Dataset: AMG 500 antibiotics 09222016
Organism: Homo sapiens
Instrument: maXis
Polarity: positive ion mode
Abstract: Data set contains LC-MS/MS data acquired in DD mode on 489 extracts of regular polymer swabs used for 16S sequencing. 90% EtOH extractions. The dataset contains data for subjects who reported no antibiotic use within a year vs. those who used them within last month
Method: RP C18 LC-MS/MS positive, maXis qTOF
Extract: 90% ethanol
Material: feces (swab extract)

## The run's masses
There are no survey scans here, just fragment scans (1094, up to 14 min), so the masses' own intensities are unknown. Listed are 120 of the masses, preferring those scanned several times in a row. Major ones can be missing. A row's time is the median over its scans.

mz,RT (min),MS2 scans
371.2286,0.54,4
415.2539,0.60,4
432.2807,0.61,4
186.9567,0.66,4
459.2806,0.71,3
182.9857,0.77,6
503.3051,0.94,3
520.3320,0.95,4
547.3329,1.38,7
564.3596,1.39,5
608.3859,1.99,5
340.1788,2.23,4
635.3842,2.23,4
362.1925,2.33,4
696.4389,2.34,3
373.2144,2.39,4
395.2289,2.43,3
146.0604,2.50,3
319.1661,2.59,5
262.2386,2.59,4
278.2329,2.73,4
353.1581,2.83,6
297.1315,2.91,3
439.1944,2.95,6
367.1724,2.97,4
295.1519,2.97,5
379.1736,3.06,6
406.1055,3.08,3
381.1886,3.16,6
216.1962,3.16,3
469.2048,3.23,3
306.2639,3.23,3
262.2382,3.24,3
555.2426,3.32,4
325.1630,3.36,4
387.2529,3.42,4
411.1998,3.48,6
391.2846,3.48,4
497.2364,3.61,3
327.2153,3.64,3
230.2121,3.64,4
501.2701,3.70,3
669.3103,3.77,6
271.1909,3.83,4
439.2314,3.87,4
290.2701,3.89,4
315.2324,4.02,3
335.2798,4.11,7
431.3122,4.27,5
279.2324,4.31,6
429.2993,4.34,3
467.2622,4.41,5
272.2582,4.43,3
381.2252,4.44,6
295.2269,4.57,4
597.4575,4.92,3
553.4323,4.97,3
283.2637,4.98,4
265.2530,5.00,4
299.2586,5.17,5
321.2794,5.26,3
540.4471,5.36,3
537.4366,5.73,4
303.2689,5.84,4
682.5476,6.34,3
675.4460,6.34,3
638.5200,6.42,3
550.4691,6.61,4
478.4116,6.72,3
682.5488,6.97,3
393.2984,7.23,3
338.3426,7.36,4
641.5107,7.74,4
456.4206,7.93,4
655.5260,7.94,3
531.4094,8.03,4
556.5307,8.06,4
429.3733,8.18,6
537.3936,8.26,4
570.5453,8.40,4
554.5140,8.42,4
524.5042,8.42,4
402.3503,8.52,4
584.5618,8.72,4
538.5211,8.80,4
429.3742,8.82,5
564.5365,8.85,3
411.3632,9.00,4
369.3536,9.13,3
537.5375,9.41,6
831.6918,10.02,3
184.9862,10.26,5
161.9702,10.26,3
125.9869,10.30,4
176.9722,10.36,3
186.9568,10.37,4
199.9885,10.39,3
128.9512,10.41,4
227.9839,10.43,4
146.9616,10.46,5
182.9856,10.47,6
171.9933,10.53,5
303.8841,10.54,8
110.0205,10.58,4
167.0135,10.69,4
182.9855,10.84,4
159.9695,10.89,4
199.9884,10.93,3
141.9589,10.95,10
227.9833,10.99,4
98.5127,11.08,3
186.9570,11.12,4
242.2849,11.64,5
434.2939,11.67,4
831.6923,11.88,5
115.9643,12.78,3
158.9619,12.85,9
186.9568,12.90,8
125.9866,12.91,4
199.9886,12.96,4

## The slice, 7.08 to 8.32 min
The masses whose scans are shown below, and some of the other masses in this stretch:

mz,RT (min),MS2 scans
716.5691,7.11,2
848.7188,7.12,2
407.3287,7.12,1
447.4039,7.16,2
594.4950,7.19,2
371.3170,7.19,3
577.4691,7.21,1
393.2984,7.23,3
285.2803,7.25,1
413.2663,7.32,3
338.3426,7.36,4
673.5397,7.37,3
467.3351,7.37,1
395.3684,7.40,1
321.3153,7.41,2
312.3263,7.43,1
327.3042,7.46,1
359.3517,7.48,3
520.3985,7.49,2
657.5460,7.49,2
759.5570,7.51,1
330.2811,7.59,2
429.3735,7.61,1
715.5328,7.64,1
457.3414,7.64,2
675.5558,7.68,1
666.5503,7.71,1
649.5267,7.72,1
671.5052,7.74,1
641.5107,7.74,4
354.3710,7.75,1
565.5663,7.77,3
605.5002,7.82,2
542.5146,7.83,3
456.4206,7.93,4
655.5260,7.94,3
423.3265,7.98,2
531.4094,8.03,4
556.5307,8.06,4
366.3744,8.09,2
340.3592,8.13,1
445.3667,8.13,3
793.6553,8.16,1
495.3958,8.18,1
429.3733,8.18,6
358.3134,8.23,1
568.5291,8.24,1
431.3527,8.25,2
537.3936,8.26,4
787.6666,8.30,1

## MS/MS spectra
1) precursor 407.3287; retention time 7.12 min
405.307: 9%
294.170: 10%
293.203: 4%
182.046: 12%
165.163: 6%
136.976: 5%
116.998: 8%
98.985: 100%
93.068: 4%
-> Ion C22H48O4P+, likely [M+H]+ of C22H47O4P; structure open. Class: Organic phosphoric acids and derivatives.
Chance of each structure for C22H47O4P [M+H]+: diheptyl octyl phosphate, CCCCCCCCOP(=O)(OCCCCCCC)OCCCCCCC (0.07); bis(9-methyldecyl) hydrogen phosphate, CC(C)CCCCCCCCOP(=O)(O)OCCCCCCCCC(C)C (0.05); diundecyl hydrogen phosphate, CCCCCCCCCCCOP(=O)(O)OCCCCCCCCCCC (0.05); something else (0.83)
Annotated peaks: 98.985: H4O4P+

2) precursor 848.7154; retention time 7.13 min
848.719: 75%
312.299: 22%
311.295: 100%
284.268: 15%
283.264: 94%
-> Tentatively CCCCCCCCCCCCCCCCCC(=O)OCCOCCOCCOCCOCCOCCOCCOC(=O)CCCCCCCCCCCCCCC or a related isomer (C48H94O10, [M+NH4]+). Class: Glycerolipids.
Chance of each structure for C48H94O10 [M+NH4]+: CCCCCCCCCCCCCCCCCC(=O)OCCOCCOCCOCCOCCOCCOCCOC(=O)CCCCCCCCCCCCCCC (0.46); something else (0.54)
Annotated peaks: 283.264: C18H35O2+; 311.295: C20H39O2+; 848.719: C48H98NO10+ precursor

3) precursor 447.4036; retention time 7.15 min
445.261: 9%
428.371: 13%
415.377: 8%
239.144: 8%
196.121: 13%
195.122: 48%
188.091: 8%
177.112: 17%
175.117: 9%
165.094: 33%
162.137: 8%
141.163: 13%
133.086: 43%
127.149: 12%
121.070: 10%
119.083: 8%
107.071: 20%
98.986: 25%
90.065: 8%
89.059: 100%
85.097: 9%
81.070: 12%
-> Best ion formula, uncertain: C26H55O5+. This scan alone may not settle the call.
Chance of each structure for C26H54O5 [M+H]+: 2-[2-[2-(2-octadecoxyethoxy)ethoxy]ethoxy]ethanol, CCCCCCCCCCCCCCCCCCOCCOCCOCCOCCO (0.24); 1-[2-[2-[2-(2-octoxyethoxy)ethoxy]ethoxy]ethoxy]decane, CCCCCCCCCCOCCOCCOCCOCCOCCCCCCCC (0.03); 1-[2-[2-[2-(2-pentoxyethoxy)ethoxy]ethoxy]ethoxy]tridecane, CCCCCCCCCCCCCOCCOCCOCCOCCOCCCCC (0.03); something else (0.70)
Annotated peaks: 81.070: C6H9+; 107.071: C4H11O3+; 127.149: C9H19+; 141.163: C10H21+; 415.377: C25H51O4+ (CH4O lost)

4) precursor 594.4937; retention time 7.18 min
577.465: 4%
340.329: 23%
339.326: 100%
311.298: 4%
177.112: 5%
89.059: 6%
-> Ion C32H68NO8+, likely [M+NH4]+ of C32H64O8; structure open. Some main peaks are unassigned, so the spectrum may be mixed.

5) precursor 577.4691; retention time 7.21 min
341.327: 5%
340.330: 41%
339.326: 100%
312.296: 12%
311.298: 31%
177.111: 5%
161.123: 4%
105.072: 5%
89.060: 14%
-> Comes out with scan 4, and together they fit one molecule, C32H64O8, as [M+NH4]+ there and [M+H]+ here. That would make the ion C32H65O8+.
Annotated peaks: 339.326: C22H43O2+

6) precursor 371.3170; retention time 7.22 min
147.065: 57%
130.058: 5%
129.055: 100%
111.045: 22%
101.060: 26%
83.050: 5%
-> C22H42O4, seen as [M+H]+. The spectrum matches Di(2-ethylhexyl) adipate, CCCCC(CC)COC(=O)CCCCC(=O)OCC(CC)CCCC (MSI level 2).
Annotated peaks: 101.060: C5H9O2+; 111.045: C6H7O2+; 129.055: C6H9O3+; 147.065: C6H11O4+

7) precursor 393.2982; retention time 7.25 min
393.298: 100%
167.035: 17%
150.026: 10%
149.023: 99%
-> Comes out with scan 6, and the two masses fit one molecule, C22H42O4, as [M+H]+ there and [M+Na]+ here. The ion is then C22H42NaO4+.

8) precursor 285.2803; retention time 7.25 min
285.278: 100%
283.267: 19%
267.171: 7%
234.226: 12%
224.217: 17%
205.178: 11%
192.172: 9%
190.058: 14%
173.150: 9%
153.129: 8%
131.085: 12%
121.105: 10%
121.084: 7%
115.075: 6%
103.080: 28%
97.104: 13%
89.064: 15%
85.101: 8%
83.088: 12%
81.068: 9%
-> Best ion formula, uncertain: C18H37O2+. Some main peaks are unassigned, so the spectrum may be mixed.

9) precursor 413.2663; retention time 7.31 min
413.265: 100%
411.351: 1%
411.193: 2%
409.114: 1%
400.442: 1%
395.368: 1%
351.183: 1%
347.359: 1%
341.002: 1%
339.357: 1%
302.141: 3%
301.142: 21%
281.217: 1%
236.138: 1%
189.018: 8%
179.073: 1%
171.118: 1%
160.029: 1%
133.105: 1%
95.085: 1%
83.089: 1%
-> Tentatively Dioctyl Phthalate, CCCCCCCCOC(=O)c1ccccc1C(=O)OCCCCCCCC or a related isomer (C24H38O4, [M+Na]+). Class: Benzene and substituted derivatives.
Annotated peaks: 171.118: C13H15+; 301.142: C16H22NaO4+ (C8H16 lost); 413.265: C24H38NaO4+ precursor

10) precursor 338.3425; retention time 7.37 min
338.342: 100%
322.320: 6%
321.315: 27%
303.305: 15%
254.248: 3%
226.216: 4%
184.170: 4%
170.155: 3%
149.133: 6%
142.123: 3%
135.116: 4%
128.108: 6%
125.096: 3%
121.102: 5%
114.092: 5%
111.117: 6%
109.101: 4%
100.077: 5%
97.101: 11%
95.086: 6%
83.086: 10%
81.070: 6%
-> [M+H]+ of FA 22:1 amide, C22H43NO; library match, given at the level the spectrum supports. Double-bond position and branching are not determined. Class: fatty acid amide.
Annotated peaks: 81.070: C6H9+; 83.086: C6H11+; 95.086: C7H11+; 97.101: C7H13+; 100.077: C5H10NO+; 109.101: C8H13+; 111.117: C8H15+; 114.092: C6H12NO+; 121.102: C9H13+; 125.096: C8H13O+; 128.108: C7H14NO+; 142.123: C8H16NO+ (C14H28 lost); 149.133: C11H17+; 170.155: C10H20NO+ (C12H24 lost); 184.170: C11H22NO+ (C11H22 lost); 226.216: C14H28NO+ (C8H16 lost); 254.248: C16H32NO+ (C6H12 lost); 303.305: C22H39+ (H2O + NH3 lost); 321.315: C22H41O+ (NH3 lost); 338.342: C22H44NO+ precursor

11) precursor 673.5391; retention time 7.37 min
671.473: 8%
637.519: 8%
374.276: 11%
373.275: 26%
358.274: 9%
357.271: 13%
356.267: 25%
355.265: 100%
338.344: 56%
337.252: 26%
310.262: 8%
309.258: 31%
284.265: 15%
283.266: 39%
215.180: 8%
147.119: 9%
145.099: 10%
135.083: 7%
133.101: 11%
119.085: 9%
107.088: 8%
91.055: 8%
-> Ion C42H73O6+, likely [M+H]+ of C42H72O6; structure open. Class: Steroids and steroid derivatives. This scan alone may not settle the call.
Chance of each structure for C42H72O6 [M+H]+: CCCCCCC(O)CCCCCCCCCCC(=O)OC1CCC2(C)C(CCC3C2CC(=O)C2(C)C(C(C)CCC(=O)O)CCC32)C1 (in silico) (0.05); CCCCCCCCC=CCCCCCCCC(=O)OC1CCC2(C)C(C1)CC(O)C1C2CC(O)C2(C)C(C(C)CCC(=O)O)CCC12 (0.03); CCCCCCC(O)CCCCCCCCCCC(=O)OC1CCC2(C)C(C1)C(=O)CC1C2CCC2(C)C(C(C)CCC(=O)O)CCC12 (in silico) (0.03); something else (0.89)
Annotated peaks: 91.055: C7H7+; 133.101: C10H13+; 215.180: C16H23+; 309.258: C23H33+; 337.252: C24H33O+; 355.265: C24H35O2+; 373.275: C24H37O3+; 637.519: C42H69O4+ (2 H2O lost)

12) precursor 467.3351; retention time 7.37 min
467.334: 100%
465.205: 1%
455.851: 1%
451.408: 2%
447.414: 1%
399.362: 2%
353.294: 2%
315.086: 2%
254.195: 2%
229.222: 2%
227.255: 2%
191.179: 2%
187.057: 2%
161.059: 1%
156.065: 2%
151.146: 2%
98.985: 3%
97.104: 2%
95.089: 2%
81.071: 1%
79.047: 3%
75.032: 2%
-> Best ion formula, uncertain: C25H48NaO6+. Another ion of the same compound would help confirm this.

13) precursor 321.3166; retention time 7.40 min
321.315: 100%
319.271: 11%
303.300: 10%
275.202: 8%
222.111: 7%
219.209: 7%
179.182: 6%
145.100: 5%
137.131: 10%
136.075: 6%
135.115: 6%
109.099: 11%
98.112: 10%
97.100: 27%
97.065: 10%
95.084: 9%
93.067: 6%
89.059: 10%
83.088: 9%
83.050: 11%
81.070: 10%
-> Comes out with scan 10, and the two masses fit one molecule, C22H43NO, as [M+H]+ there and [M+H-NH3]+ here. The ion is then C22H41O+.

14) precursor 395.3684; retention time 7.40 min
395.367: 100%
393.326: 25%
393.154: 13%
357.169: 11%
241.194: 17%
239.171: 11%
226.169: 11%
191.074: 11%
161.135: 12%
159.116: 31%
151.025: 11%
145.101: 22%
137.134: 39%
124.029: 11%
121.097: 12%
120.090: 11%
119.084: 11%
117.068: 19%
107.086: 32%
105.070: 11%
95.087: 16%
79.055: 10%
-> Composition C29H47+; not identified further. This scan alone may not settle the call.

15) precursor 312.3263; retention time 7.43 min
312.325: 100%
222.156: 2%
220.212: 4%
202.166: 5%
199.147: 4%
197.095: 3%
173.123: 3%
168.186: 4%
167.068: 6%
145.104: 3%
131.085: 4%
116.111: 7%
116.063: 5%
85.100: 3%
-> Best ion formula, uncertain: C20H42NO+. This scan alone may not settle the call.

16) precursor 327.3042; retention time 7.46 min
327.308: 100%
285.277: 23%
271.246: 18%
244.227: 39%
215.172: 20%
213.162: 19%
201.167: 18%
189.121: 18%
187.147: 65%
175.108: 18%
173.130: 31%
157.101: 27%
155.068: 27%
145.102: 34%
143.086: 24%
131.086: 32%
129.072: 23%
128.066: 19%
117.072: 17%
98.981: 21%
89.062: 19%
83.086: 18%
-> Best ion formula, uncertain: C24H39+. Some main peaks are unassigned, so the spectrum may be mixed.

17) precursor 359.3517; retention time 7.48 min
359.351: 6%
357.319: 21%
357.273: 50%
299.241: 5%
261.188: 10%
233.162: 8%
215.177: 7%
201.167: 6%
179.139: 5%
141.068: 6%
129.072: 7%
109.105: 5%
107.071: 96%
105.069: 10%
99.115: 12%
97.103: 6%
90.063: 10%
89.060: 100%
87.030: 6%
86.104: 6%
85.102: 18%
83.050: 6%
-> Ion C22H47O3+, likely [M+H]+ of C22H46O3; structure open. This scan alone may not settle the call.
Chance of each structure for C22H46O3 [M+H]+: 2-(2-octadecoxyethoxy)ethanol, CCCCCCCCCCCCCCCCCCOCCOCCO (0.46); 2-[2-(16-methylheptadecoxy)ethoxy]ethanol, CC(C)CCCCCCCCCCCCCCCOCCOCCO (0.03); 2-methoxy-3-octadecoxypropan-1-ol, CCCCCCCCCCCCCCCCCCOCC(CO)OC (0.03); something else (0.48)
Annotated peaks: 83.050: C5H7O+; 85.102: C6H13+; 107.071: C4H11O3+; 359.351: C22H47O3+ precursor

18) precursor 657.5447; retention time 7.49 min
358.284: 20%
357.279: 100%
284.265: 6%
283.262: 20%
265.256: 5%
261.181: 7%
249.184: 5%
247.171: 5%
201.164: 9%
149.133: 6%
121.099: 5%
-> Ion C42H73O5+, likely [M+H]+ of C42H72O5; structure open.
Annotated peaks: 149.133: C11H17+; 201.164: C15H21+; 247.171: C16H23O2+; 283.262: C18H35O2+; 357.279: C24H37O2+

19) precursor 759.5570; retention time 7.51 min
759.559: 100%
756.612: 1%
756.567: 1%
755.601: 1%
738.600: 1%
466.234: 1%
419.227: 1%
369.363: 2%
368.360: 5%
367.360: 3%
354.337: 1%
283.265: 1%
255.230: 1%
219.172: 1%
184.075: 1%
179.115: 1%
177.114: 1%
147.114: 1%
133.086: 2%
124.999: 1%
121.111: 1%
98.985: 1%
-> Best ion formula, uncertain: C40H80NaO11+. Another ion of the same compound would help confirm this.

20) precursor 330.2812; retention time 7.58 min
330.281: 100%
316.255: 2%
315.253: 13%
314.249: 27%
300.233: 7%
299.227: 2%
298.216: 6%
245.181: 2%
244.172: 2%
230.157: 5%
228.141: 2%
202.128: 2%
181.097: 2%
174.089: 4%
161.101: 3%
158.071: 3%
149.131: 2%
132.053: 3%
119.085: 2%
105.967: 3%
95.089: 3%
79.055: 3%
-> Best ion formula, uncertain: C22H36NO+. This scan alone may not settle the call.
Annotated peaks: 79.055: C6H7+; 244.172: C16H22NO+ (C6H14 lost); 300.233: C20H30NO+ (C2H6 lost); 314.249: C21H32NO+ (CH4 lost); 330.281: C22H36NO+ precursor

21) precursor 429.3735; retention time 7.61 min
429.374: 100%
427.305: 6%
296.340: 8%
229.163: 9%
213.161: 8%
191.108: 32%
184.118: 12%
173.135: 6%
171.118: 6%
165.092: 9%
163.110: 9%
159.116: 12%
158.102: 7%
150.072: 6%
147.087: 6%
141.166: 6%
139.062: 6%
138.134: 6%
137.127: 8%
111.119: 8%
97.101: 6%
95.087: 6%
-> Best ion formula, uncertain: C29H49O2+.

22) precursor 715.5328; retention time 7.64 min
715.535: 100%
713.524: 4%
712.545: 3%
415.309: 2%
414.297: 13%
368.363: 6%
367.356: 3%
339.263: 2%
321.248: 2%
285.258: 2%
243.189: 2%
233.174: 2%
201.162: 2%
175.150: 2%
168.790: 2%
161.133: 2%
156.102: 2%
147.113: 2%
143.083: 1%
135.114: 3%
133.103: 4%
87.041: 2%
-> Best ion formula, uncertain: C38H76NaO10+. Another ion of the same compound would help confirm this.

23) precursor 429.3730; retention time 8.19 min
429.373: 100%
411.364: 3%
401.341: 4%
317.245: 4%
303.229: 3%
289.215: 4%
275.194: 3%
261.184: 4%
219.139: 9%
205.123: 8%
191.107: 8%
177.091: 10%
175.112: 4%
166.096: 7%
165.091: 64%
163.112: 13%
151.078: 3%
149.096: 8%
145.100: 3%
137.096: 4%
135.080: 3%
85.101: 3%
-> Composition C29H49O2+; not identified further. Class: Prenol lipids.
Annotated peaks: 85.101: C6H13+; 135.080: C9H11O+; 137.096: C9H13O+; 149.096: C10H13O+; 163.112: C11H15O+; 165.091: C10H13O2+; 175.112: C12H15O+; 177.091: C11H13O2+; 191.107: C12H15O2+; 205.123: C13H17O2+; 219.139: C14H19O2+; 261.184: C17H25O2+ (C12H24 lost); 289.215: C19H29O2+ (C10H20 lost); 401.341: C27H45O2+ (C2H4 lost); 411.364: C29H47O+ (H2O lost); 429.373: C29H49O2+ precursor

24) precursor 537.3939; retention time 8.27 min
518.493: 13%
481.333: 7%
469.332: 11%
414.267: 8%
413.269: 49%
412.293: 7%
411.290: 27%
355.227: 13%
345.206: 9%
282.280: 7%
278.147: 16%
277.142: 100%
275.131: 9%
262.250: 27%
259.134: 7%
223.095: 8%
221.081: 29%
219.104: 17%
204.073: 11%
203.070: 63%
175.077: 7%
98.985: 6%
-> Composition C35H53O4+; not identified further. Class: Prenol lipids.
Annotated peaks: 203.070: C12H11O3+; 219.104: C13H15O3+; 221.081: C12H13O4+; 259.134: C16H19O3+; 345.206: C21H29O4+ (C14H24 lost); 355.227: C23H31O3+ (C12H22O lost); 411.290: C27H39O3+ (C8H14O lost); 413.269: C26H37O4+ (C9H16 lost); 469.332: C30H45O4+ (C5H8 lost); 481.333: C31H45O4+ (C4H8 lost)

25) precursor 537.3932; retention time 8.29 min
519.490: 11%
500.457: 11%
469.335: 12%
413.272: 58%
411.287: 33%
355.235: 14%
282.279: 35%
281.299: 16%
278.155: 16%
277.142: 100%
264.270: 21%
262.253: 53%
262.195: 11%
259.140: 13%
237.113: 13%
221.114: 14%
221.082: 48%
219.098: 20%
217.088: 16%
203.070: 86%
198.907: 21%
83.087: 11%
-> Composition C35H53O4+; not identified further. This scan alone may not settle the call.

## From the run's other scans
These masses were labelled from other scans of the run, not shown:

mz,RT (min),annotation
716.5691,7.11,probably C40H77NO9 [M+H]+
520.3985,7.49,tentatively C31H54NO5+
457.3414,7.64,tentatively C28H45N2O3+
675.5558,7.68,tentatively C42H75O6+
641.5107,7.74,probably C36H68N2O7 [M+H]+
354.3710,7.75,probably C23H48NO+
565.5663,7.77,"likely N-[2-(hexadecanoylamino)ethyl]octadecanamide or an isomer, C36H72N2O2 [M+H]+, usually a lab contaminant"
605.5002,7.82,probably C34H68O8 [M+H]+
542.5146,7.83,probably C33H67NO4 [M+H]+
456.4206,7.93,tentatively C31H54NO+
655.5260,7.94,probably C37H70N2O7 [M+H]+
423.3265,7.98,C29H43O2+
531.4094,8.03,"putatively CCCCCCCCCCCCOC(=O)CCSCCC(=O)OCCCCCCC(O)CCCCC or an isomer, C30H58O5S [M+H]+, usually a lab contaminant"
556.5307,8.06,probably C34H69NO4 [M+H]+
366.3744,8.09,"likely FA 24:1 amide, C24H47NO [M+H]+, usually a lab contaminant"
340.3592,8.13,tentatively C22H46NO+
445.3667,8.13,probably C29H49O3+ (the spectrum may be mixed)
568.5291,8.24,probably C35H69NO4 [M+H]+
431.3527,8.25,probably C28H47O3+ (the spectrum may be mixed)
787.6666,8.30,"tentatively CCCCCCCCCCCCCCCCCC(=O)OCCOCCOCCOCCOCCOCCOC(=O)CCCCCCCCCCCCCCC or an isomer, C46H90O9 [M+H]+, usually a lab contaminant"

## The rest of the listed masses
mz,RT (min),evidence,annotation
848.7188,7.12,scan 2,"tentatively CCCCCCCCCCCCCCCCCC(=O)OCCOCCOCCOCCOCCOCCOCCOC(=O)CCCCCCCCCCCCCCC or an isomer, C48H94O10 [M+NH4]+, usually a lab contaminant"
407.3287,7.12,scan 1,probably C22H47O4P [M+H]+
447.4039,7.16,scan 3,tentatively C26H55O5+
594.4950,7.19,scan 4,probably C32H64O8 [M+NH4]+ (the spectrum may be mixed)
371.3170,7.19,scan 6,"putatively Di(2-ethylhexyl) adipate, C22H42O4 [M+H]+, usually a lab contaminant"
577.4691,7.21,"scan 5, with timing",probably [M+H]+ of the molecule that gives 594.4950 (C32H64O8)
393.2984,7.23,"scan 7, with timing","probably [M+Na]+ of the molecule that gives 371.3170 (putatively Di(2-ethylhexyl) adipate), usually a lab contaminant"
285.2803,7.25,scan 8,tentatively C18H37O2+ (the spectrum may be mixed)
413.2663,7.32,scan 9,"tentatively Dioctyl Phthalate or an isomer, C24H38O4 [M+Na]+, usually a lab contaminant"
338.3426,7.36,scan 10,"putatively FA 22:1 amide, C22H43NO [M+H]+, usually a lab contaminant"
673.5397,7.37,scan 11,probably C42H72O6 [M+H]+
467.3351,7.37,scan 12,tentatively C25H48NaO6+
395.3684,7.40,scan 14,probably C29H47+
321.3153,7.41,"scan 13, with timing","probably [M+H-NH3]+ of the molecule that gives 338.3426 (putatively FA 22:1 amide), usually a lab contaminant"
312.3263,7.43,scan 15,tentatively C20H42NO+
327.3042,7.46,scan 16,tentatively C24H39+ (the spectrum may be mixed)
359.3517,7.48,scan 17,probably C22H46O3 [M+H]+
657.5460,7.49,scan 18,probably C42H72O5 [M+H]+
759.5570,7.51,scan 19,tentatively C40H80NaO11+
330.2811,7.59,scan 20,tentatively C22H36NO+
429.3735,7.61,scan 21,tentatively C29H49O2+
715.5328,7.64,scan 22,tentatively C38H76NaO10+
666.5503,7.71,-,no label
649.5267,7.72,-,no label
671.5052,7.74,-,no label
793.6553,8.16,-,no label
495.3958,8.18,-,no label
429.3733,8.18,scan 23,C29H49O2+
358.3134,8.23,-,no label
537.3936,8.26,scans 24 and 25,C35H53O4+

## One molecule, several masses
- At 7.19 min, 2 masses probably come from one molecule, C32H64O8: 594.4950 [M+NH4]+ and 577.4691 [M+H]+.
- At 7.19 min, 2 masses probably come from one molecule, putatively Di(2-ethylhexyl) adipate (C22H42O4), usually a lab contaminant: 371.3170 [M+H]+ and 393.2984 [M+Na]+.
- At 7.36 min, 2 masses probably come from one molecule, putatively FA 22:1 amide (C22H43NO), usually a lab contaminant: 338.3426 [M+H]+ and 321.3153 [M+H-NH3]+.